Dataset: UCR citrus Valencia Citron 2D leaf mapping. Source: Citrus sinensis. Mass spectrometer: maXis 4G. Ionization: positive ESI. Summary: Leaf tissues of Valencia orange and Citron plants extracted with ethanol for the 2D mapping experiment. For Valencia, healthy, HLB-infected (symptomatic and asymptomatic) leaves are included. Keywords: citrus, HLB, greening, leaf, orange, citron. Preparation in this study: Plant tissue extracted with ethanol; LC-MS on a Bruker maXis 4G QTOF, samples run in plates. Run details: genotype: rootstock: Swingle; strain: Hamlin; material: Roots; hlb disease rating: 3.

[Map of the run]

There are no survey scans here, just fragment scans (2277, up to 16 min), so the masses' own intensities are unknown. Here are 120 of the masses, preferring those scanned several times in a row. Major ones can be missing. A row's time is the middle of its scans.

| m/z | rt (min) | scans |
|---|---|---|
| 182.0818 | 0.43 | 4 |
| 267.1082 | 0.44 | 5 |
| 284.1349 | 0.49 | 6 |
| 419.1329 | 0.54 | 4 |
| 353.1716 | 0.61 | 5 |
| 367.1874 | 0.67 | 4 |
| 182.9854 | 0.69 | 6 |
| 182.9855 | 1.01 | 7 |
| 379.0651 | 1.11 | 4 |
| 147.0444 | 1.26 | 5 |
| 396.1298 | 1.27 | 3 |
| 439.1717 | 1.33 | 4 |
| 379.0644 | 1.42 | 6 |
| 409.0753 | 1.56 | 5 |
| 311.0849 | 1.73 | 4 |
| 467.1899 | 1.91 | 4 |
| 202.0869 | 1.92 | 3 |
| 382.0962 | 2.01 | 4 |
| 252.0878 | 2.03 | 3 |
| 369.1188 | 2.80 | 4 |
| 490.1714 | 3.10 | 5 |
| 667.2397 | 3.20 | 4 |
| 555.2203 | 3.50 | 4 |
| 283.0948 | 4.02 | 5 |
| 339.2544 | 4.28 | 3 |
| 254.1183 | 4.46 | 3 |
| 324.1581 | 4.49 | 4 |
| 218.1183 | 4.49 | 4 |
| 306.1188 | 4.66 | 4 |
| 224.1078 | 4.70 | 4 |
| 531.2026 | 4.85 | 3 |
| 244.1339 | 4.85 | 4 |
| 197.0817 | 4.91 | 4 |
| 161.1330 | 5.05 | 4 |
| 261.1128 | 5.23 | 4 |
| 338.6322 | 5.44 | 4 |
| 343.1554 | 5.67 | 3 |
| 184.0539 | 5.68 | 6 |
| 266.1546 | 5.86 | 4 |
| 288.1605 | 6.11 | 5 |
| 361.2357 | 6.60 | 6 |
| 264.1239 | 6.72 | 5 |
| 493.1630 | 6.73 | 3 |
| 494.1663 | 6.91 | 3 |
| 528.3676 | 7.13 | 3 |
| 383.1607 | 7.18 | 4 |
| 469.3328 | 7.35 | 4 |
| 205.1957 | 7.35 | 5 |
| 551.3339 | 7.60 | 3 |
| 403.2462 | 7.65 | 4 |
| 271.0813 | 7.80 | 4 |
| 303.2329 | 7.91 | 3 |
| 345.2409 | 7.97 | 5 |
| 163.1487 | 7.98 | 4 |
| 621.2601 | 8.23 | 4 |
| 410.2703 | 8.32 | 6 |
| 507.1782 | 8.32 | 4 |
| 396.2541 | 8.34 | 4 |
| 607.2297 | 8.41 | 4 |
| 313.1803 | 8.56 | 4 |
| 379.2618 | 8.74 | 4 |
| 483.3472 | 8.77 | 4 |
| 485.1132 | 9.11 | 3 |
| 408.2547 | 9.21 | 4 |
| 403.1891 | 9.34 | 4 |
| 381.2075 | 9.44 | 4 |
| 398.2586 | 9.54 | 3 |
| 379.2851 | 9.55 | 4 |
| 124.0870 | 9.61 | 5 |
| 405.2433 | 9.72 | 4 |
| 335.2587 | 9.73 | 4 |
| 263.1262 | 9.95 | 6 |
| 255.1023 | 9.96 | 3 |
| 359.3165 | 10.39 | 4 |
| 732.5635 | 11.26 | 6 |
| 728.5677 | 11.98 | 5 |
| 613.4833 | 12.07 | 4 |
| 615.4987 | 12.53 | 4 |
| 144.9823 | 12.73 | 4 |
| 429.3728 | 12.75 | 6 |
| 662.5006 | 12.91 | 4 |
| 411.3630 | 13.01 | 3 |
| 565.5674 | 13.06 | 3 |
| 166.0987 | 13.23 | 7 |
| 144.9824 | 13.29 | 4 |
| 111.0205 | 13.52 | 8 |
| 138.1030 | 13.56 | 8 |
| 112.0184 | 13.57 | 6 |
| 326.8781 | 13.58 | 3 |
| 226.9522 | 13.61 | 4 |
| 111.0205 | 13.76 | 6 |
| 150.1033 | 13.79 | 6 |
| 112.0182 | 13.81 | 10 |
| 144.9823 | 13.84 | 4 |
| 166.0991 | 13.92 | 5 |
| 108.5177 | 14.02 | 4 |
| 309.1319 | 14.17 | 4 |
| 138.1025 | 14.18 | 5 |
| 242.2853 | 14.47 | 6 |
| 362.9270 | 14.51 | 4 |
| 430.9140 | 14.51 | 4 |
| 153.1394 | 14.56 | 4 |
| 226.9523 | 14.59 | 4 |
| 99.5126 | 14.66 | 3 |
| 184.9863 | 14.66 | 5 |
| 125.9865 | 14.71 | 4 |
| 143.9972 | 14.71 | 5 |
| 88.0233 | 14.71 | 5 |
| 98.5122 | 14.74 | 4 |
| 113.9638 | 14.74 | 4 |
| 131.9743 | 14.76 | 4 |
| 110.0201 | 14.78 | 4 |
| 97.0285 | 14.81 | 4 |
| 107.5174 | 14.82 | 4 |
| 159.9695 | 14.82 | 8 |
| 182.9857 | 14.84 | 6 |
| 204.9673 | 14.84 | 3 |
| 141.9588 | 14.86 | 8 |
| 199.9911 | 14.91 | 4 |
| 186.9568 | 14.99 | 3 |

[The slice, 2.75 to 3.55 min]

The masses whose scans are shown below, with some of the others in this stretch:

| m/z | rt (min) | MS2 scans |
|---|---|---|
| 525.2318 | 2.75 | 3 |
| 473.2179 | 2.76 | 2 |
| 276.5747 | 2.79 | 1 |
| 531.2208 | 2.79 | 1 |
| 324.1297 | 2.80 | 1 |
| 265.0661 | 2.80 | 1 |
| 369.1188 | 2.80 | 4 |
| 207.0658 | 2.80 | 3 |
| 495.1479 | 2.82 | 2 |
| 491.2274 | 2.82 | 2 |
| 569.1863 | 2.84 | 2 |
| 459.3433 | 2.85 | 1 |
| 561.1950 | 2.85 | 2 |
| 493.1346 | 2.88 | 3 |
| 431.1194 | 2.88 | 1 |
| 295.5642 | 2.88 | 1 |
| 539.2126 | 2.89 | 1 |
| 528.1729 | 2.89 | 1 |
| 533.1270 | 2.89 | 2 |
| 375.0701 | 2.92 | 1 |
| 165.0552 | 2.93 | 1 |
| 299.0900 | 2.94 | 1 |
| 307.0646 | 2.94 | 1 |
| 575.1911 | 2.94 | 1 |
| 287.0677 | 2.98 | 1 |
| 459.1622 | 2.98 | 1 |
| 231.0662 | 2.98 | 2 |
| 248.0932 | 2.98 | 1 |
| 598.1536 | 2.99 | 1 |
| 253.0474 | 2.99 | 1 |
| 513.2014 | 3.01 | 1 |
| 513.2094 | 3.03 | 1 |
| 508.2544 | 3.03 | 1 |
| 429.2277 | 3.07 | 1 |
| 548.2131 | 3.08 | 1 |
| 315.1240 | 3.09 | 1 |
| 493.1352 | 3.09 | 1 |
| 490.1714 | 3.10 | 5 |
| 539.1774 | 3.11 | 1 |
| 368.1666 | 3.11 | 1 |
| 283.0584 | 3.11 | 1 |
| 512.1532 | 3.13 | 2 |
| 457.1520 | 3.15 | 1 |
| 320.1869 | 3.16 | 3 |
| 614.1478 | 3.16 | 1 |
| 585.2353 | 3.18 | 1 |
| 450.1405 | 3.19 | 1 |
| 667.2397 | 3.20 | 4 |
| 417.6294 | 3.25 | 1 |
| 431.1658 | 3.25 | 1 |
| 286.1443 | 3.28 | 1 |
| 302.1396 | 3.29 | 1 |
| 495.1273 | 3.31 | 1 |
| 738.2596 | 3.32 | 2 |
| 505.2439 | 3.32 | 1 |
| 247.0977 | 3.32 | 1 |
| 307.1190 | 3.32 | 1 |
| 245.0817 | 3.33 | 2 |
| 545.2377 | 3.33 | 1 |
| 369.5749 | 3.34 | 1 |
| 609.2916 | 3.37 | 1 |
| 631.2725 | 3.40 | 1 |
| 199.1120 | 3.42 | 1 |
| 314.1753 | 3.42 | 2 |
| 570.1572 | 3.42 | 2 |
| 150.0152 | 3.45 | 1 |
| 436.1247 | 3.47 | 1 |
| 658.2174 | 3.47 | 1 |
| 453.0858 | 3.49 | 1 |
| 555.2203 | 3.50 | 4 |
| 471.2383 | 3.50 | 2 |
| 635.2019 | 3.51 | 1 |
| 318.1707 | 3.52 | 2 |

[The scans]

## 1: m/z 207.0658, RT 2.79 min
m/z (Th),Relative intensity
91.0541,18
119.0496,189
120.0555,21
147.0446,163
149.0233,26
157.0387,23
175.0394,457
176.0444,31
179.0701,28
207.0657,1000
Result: Ion formula C11H11O4+; adduct and structure open. Confidence 1.00. Likely class: Cinnamic acids and derivatives.
Peak assignments: 207.0657: C11H11O4+ precursor; 179.0701: C10H11O3+; 175.0394: C10H7O3+; 149.0233: C8H5O3+; 147.0446: C9H7O2+; 119.0496: C8H7O+; 91.0541: C7H7+

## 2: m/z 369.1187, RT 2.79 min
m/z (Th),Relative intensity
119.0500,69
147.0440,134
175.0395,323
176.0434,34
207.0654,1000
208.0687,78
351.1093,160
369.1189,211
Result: Ion formula C17H21O9+; adduct and structure open. Confidence 1.00. Likely class: Cinnamic acids and derivatives.
Peak assignments: 369.1189: C17H21O9+ precursor; 207.0654: C11H11O4+; 175.0395: C10H7O3+; 147.0440: C9H7O2+; 119.0500: C8H7O+

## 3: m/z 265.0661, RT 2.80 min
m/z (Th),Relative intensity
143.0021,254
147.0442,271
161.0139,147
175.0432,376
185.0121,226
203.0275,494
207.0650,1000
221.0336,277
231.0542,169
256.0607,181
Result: Formula: undetermined. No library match.

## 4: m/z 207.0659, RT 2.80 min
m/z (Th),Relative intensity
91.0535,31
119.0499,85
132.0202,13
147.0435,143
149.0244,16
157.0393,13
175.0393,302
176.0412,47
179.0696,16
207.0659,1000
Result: Ion formula C11H11O4+; adduct and structure open. Confidence 1.00. Likely class: Cinnamic acids and derivatives.
Peak assignments: 207.0659: C11H11O4+ precursor; 179.0696: C10H11O3+; 175.0393: C10H7O3+; 149.0244: C8H5O3+; 147.0435: C9H7O2+; 119.0499: C8H7O+; 91.0535: C7H7+

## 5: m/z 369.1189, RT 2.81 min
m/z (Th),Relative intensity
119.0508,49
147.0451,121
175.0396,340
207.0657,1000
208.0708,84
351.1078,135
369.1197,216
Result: Ion formula C17H21O9+; adduct and structure open. Confidence 1.00. Likely class: Cinnamic acids and derivatives.
Peak assignments: 369.1197: C17H21O9+ precursor; 351.1078: C17H19O8+; 207.0657: C11H11O4+; 175.0396: C10H7O3+; 147.0451: C9H7O2+

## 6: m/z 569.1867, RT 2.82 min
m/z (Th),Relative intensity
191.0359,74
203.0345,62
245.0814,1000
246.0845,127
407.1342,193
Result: Likely formula C26H32O14 ([M+H]+, ion C26H33O14+). Confidence 0.92.
Peak assignments: 407.1342: C20H23O9+; 245.0814: C14H13O4+; 203.0345: C11H7O4+

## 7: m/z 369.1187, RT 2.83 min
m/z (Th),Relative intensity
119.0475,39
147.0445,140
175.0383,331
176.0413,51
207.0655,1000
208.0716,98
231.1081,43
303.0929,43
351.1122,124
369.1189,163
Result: Likely formula C17H20O9 ([M+H]+, ion C17H21O9+). Confidence 0.97. Likely class: Cinnamic acids and derivatives.
Peak assignments: 369.1189: C17H21O9+ precursor; 207.0655: C11H11O4+; 147.0445: C9H7O2+

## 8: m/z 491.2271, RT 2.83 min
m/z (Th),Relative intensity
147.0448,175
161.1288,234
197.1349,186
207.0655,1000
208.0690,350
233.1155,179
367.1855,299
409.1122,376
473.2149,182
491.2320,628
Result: Neutral losses: H2O to 473.2149. Low-mass fragments fit 161.1288 C7H17N2O2+. Formula: undetermined. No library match.

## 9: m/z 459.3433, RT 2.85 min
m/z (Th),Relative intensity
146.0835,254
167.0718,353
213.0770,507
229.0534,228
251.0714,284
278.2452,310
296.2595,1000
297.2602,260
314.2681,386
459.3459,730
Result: Ion formula probably C24H47N2O6+. This scan alone may not settle the call.

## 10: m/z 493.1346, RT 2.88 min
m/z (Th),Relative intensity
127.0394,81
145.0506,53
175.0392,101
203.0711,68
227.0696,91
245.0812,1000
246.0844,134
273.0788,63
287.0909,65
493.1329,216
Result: Ion formula C23H25O12+; adduct and structure open. Confidence 0.99. Likely class: Coumarins and derivatives.
Peak assignments: 493.1329: C23H25O12+ precursor; 287.0909: C16H15O5+; 245.0812: C14H13O4+; 203.0711: C12H11O3+; 175.0392: C10H7O3+; 145.0506: C6H9O4+; 127.0394: C6H7O3+

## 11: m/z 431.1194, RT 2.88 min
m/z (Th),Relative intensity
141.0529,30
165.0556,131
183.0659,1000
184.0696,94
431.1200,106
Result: Likely formula C18H22O12 ([M+H]+, ion C18H23O12+). Confidence 0.93. Likely class: Organooxygen compounds.
Peak assignments: 431.1200: C18H23O12+ precursor; 183.0659: C9H11O4+; 165.0556: C9H9O3+

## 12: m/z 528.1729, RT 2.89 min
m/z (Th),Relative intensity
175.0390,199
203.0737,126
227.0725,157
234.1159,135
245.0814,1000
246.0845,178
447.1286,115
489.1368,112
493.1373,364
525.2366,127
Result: Likely formula C23H26O13 ([M+NH4]+, ion C23H30NO13+). Confidence 0.95. Likely class: Coumarins and derivatives.
Structure candidates for C23H26O13 [M+NH4]+, most likely first: CC1(C)Oc2ccc3ccc(=O)oc3c2C(O)C1OC1OC(COC(=O)CC(=O)O)C(O)C(O)C1O (in silico) (0.16); not listed (0.84)
Peak assignments: 447.1286: C22H23O10+; 245.0814: C14H13O4+; 227.0725: C17H9N+•; 203.0737: C15H9N+•; 175.0390: C10H7O3+

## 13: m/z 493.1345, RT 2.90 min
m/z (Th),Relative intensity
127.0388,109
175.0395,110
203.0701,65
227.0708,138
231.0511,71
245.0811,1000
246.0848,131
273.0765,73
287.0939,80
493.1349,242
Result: Elutes with scan 12, and together they fit one molecule, C23H26O13, as [M+NH4]+ there and [M+H-H2O]+ here. That would make the ion C23H25O12+.
Peak assignments: 493.1349: C23H25O12+ precursor; 273.0765: C15H13O5+; 245.0811: C14H13O4+; 231.0511: C9H11O7+; 227.0708: C14H11O3+; 203.0701: C12H11O3+; 175.0395: C10H7O3+; 127.0388: C6H7O3+

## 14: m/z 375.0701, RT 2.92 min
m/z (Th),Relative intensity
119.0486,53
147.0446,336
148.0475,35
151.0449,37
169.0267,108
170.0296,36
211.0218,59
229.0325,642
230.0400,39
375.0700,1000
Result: Likely formula C16H16O9 ([M+Na]+, ion C16H16NaO9+). Confidence 0.96.
Structure candidates for C16H16O9 [M+Na]+, most likely first: COC(=O)C(CC(=O)O)C(OC(=O)C=Cc1ccc(O)cc1)C(=O)O (in silico) (0.10); COC(=O)CC(C(=O)O)C(OC(=O)C=Cc1ccc(O)cc1)C(=O)O (0.09); not listed (0.81)
Peak assignments: 375.0700: C16H16NaO9+ precursor; 229.0325: C7H10NaO7+; 211.0218: C7H8NaO6+; 169.0267: C9H6NaO2+; 147.0446: C9H7O2+; 119.0486: C8H7O+

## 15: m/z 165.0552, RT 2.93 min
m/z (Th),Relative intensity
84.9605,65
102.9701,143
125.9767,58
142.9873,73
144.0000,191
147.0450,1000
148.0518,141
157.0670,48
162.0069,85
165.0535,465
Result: Ion formula C9H9O3+; adduct and structure open. Confidence 0.98. Likely class: Cinnamic acids and derivatives. This scan alone may not settle the call.
Peak assignments: 165.0535: C9H9O3+ precursor; 148.0518: C9H8O2+•; 147.0450: C9H7O2+

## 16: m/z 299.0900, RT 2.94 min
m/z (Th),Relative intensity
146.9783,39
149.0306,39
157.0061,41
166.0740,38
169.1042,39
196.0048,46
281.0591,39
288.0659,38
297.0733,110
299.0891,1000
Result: Ion formula probably C15H16NaO5+. This scan alone may not settle the call.

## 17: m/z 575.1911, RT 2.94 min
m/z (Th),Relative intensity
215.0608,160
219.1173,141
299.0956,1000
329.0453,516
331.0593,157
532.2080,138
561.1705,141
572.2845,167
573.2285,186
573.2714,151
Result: Ion formula probably C30H32NaO10+. This scan alone may not settle the call.

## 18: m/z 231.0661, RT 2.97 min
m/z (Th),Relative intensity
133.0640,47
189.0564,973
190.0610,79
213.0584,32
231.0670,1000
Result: Ion formula probably C13H11O4+. This scan alone may not settle the call.

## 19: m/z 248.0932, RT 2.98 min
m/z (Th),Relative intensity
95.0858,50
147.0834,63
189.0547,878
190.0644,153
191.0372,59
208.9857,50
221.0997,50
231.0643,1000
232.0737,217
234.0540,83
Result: Ion formula probably C13H14NO4+. Another ion of the same compound would help confirm this.

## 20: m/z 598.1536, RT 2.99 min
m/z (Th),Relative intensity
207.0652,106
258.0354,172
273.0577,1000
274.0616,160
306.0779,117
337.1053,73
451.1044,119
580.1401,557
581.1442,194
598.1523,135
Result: Formula C23H22F3N7O9 ([M+H]+), rings plus double bonds: 15. No structure assigned.
Peak assignments: 598.1523: C23H23F3N7O9+ precursor; 580.1401: C23H21F3N7O8+

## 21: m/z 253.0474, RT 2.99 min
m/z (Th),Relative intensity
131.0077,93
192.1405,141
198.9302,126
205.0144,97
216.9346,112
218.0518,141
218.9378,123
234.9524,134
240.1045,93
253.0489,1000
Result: Ion formula C13H10NaO4+; adduct and structure open. Another ion of the same compound would help confirm this.

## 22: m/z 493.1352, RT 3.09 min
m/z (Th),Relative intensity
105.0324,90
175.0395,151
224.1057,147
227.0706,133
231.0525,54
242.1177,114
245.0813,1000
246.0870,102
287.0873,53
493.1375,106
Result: Ion formula C23H25O12+; adduct and structure open. Confidence 0.98.
Peak assignments: 493.1375: C23H25O12+ precursor; 245.0813: C14H13O4+; 227.0706: C14H11O3+; 224.1057: C12H16O4+•; 175.0395: C10H7O3+

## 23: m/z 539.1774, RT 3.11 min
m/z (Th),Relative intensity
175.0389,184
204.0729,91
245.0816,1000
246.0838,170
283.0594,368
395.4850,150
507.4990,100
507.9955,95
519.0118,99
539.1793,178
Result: Ion formula C25H31O13+; adduct and structure open. Confidence 0.92.
Peak assignments: 539.1793: C25H31O13+ precursor; 245.0816: C14H13O4+; 175.0389: C10H7O3+

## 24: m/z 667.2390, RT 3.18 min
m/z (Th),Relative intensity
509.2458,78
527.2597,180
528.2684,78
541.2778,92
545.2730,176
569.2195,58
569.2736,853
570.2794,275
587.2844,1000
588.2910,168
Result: Ion formula probably C30H44NaO13S+. Another ion of the same compound would help confirm this. Confidence 0.57.
Peak assignments: 587.2844: C30H44NaO10+; 569.2736: C30H42NaO9+; 545.2730: C28H42NaO9+; 541.2778: C29H42NaO8+

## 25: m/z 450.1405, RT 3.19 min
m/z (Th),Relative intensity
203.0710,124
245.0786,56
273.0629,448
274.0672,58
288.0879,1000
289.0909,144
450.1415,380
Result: Likely formula C21H23NO10 ([M+H]+, ion C21H24NO10+). Confidence 0.92.
Peak assignments: 450.1415: C21H24NO10+ precursor; 288.0879: C15H14NO5+; 273.0629: C14H11NO5+•; 203.0710: C12H11O3+

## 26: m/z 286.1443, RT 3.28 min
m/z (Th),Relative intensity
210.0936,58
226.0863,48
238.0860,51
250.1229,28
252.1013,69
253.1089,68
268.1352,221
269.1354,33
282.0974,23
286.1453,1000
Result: Ion formula C17H20NO3+; adduct and structure open. This scan alone may not settle the call.

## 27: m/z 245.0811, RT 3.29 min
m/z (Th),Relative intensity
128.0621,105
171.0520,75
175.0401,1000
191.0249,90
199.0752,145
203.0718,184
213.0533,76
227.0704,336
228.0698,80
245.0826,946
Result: Ion formula probably C14H13O4+. Confidence 0.85. Likely class: Coumarins and derivatives.
Peak assignments: 245.0826: C14H13O4+ precursor; 227.0704: C14H11O3+; 199.0752: C13H11O2+; 175.0401: C10H7O3+; 128.0621: C10H8+•

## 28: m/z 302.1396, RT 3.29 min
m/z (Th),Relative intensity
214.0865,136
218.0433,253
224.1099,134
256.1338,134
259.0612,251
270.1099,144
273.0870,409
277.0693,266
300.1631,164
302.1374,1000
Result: Neutral losses: CH2O2 to 256.1338. Formula: undetermined. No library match.

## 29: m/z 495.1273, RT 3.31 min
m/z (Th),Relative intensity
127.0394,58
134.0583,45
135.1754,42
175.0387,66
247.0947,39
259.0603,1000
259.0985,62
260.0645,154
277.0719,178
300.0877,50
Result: Ion formula probably C24H24NaO10+. Confidence 0.85.
Peak assignments: 277.0719: C14H13O6+; 259.0603: C14H11O5+; 175.0387: C10H7O3+; 127.0394: C6H7O3+

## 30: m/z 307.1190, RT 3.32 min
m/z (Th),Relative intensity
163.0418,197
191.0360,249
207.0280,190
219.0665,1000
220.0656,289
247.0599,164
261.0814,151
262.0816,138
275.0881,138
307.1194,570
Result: Tentatively ethyl 3-[4-(3-ethoxy-3-oxopropanoyl)phenyl]-3-oxopropanoate, CCOC(=O)CC(=O)c1ccc(C(=O)CC(=O)OCC)cc1 (C16H18O6, [M+H]+).

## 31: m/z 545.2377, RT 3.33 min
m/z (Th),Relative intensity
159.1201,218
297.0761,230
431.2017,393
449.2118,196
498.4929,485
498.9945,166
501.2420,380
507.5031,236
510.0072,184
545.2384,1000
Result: Formula: undetermined. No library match.

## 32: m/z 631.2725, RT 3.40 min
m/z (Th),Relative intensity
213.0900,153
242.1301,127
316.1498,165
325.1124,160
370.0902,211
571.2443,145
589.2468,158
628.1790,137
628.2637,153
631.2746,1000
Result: Ion formula probably C31H44NaO12+. Another ion of the same compound would help confirm this.

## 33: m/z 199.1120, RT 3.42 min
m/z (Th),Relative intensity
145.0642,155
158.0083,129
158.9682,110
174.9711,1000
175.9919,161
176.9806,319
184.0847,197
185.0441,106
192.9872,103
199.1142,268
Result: Ion formula probably C14H15O+. May be an in-source fragment. Much of the strong signal is not assigned to this ion.

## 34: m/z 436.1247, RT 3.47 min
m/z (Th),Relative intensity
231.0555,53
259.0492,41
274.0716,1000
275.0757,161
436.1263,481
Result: Likely formula C20H21NO10 ([M+H]+, ion C20H22NO10+). Confidence 0.92.
Peak assignments: 436.1263: C20H22NO10+ precursor; 274.0716: C14H12NO5+

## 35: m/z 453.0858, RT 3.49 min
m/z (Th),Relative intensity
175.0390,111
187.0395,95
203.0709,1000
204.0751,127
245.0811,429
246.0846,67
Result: Ranked ion formulas (unconfirmed): C19H16F3N4O4S+, score 0.30. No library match.

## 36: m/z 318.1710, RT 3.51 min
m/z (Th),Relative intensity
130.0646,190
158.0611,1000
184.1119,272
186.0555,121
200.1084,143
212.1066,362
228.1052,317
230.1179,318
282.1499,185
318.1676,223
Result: Ion formula C18H24NO4+; adduct and structure open. Confidence 1.00.
Peak assignments: 318.1676: C18H24NO4+ precursor; 282.1499: C18H20NO2+; 230.1179: C14H16NO2+; 212.1066: C14H14NO+; 186.0555: C11H8NO2+; 184.1119: C13H14N+; 158.0611: C10H8NO+; 130.0646: C9H8N+

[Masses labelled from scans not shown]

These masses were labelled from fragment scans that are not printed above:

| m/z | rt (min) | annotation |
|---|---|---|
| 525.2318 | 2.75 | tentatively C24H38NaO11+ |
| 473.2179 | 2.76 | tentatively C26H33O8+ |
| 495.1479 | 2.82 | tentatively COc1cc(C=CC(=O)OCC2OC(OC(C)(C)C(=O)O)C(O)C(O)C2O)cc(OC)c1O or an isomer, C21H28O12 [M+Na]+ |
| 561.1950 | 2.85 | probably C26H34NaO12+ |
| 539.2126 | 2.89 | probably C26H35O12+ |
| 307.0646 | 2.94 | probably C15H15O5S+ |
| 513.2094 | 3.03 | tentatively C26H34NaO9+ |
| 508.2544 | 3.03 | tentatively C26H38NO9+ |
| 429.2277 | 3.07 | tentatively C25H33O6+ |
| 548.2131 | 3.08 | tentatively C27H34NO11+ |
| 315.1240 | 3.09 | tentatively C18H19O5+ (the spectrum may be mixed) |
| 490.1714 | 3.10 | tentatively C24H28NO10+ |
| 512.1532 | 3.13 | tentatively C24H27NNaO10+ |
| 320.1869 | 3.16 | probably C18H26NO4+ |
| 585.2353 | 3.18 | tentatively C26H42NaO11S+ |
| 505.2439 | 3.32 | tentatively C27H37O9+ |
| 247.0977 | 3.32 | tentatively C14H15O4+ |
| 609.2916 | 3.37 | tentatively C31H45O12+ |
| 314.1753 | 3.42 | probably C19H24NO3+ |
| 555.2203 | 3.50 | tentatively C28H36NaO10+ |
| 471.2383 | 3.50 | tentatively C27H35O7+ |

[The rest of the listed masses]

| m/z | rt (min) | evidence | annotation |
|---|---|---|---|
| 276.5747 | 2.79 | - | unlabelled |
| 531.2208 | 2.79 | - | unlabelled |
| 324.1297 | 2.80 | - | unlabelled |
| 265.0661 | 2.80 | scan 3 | unlabelled |
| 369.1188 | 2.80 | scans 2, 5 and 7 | probably C17H20O9 [M+H]+ |
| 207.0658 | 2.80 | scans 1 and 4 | C11H11O4+ |
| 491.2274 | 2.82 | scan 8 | unlabelled |
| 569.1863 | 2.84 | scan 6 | probably C26H32O14 [M+H]+ |
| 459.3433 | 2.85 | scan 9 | tentatively C24H47N2O6+ |
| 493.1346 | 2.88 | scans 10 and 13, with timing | probably [M+H-H2O]+ of the molecule that gives 528.1729 (C23H26O13) |
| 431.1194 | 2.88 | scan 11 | probably C18H22O12 [M+H]+ |
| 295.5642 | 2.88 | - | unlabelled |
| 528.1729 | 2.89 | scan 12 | probably C23H26O13 [M+NH4]+ |
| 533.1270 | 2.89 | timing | probably [M+Na]+ of the molecule that gives 528.1729 (C23H26O13) |
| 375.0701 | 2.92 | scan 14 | probably C16H16O9 [M+Na]+ |
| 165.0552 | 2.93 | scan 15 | probably C9H9O3+ |
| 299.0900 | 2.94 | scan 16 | tentatively C15H16NaO5+ |
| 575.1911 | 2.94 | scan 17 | tentatively C30H32NaO10+ |
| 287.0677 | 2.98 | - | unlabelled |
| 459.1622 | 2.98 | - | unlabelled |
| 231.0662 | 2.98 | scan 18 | tentatively C13H11O4+ |
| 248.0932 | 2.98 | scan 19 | tentatively C13H14NO4+ |
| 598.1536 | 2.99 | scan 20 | probably C23H22F3N7O9 [M+H]+ |
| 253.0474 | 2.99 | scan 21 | probably C13H10NaO4+ |
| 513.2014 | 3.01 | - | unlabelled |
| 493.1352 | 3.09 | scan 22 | C23H25O12+ |
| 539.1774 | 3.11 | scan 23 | C25H31O13+ |
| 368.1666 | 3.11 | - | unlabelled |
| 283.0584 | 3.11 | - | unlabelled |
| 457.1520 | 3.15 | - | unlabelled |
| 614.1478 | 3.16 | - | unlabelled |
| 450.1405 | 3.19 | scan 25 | probably C21H23NO10 [M+H]+ |
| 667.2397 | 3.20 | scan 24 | tentatively C30H44NaO13S+ |
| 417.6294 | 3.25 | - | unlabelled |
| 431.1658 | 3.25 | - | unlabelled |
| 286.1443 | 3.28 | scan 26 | probably C17H20NO3+ |
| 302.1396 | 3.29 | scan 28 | unlabelled |
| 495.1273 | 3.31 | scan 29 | tentatively C24H24NaO10+ |
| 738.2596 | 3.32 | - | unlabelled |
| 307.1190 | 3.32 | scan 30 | tentatively ethyl 3-[4-(3-ethoxy-3-oxopropanoyl)phenyl]-3-oxopropanoate, C16H18O6 [M+H]+ |
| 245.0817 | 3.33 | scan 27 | tentatively C14H13O4+ |
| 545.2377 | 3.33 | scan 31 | unlabelled |
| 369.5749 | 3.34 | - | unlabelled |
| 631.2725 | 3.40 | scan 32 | tentatively C31H44NaO12+ |
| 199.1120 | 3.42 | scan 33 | tentatively C14H15O+ (the spectrum may be mixed) |
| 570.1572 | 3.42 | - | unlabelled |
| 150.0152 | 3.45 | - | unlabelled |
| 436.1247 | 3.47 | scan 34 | probably C20H21NO10 [M+H]+ |
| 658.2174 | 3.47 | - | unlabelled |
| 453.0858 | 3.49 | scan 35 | unlabelled |
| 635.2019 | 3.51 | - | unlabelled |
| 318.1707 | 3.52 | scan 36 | C18H24NO4+ |

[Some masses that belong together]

- At 2.89 min, 3 masses probably come from one molecule, C23H26O13: 528.1729 [M+NH4]+, 533.1270 [M+Na]+ and 493.1346 [M+H-H2O]+.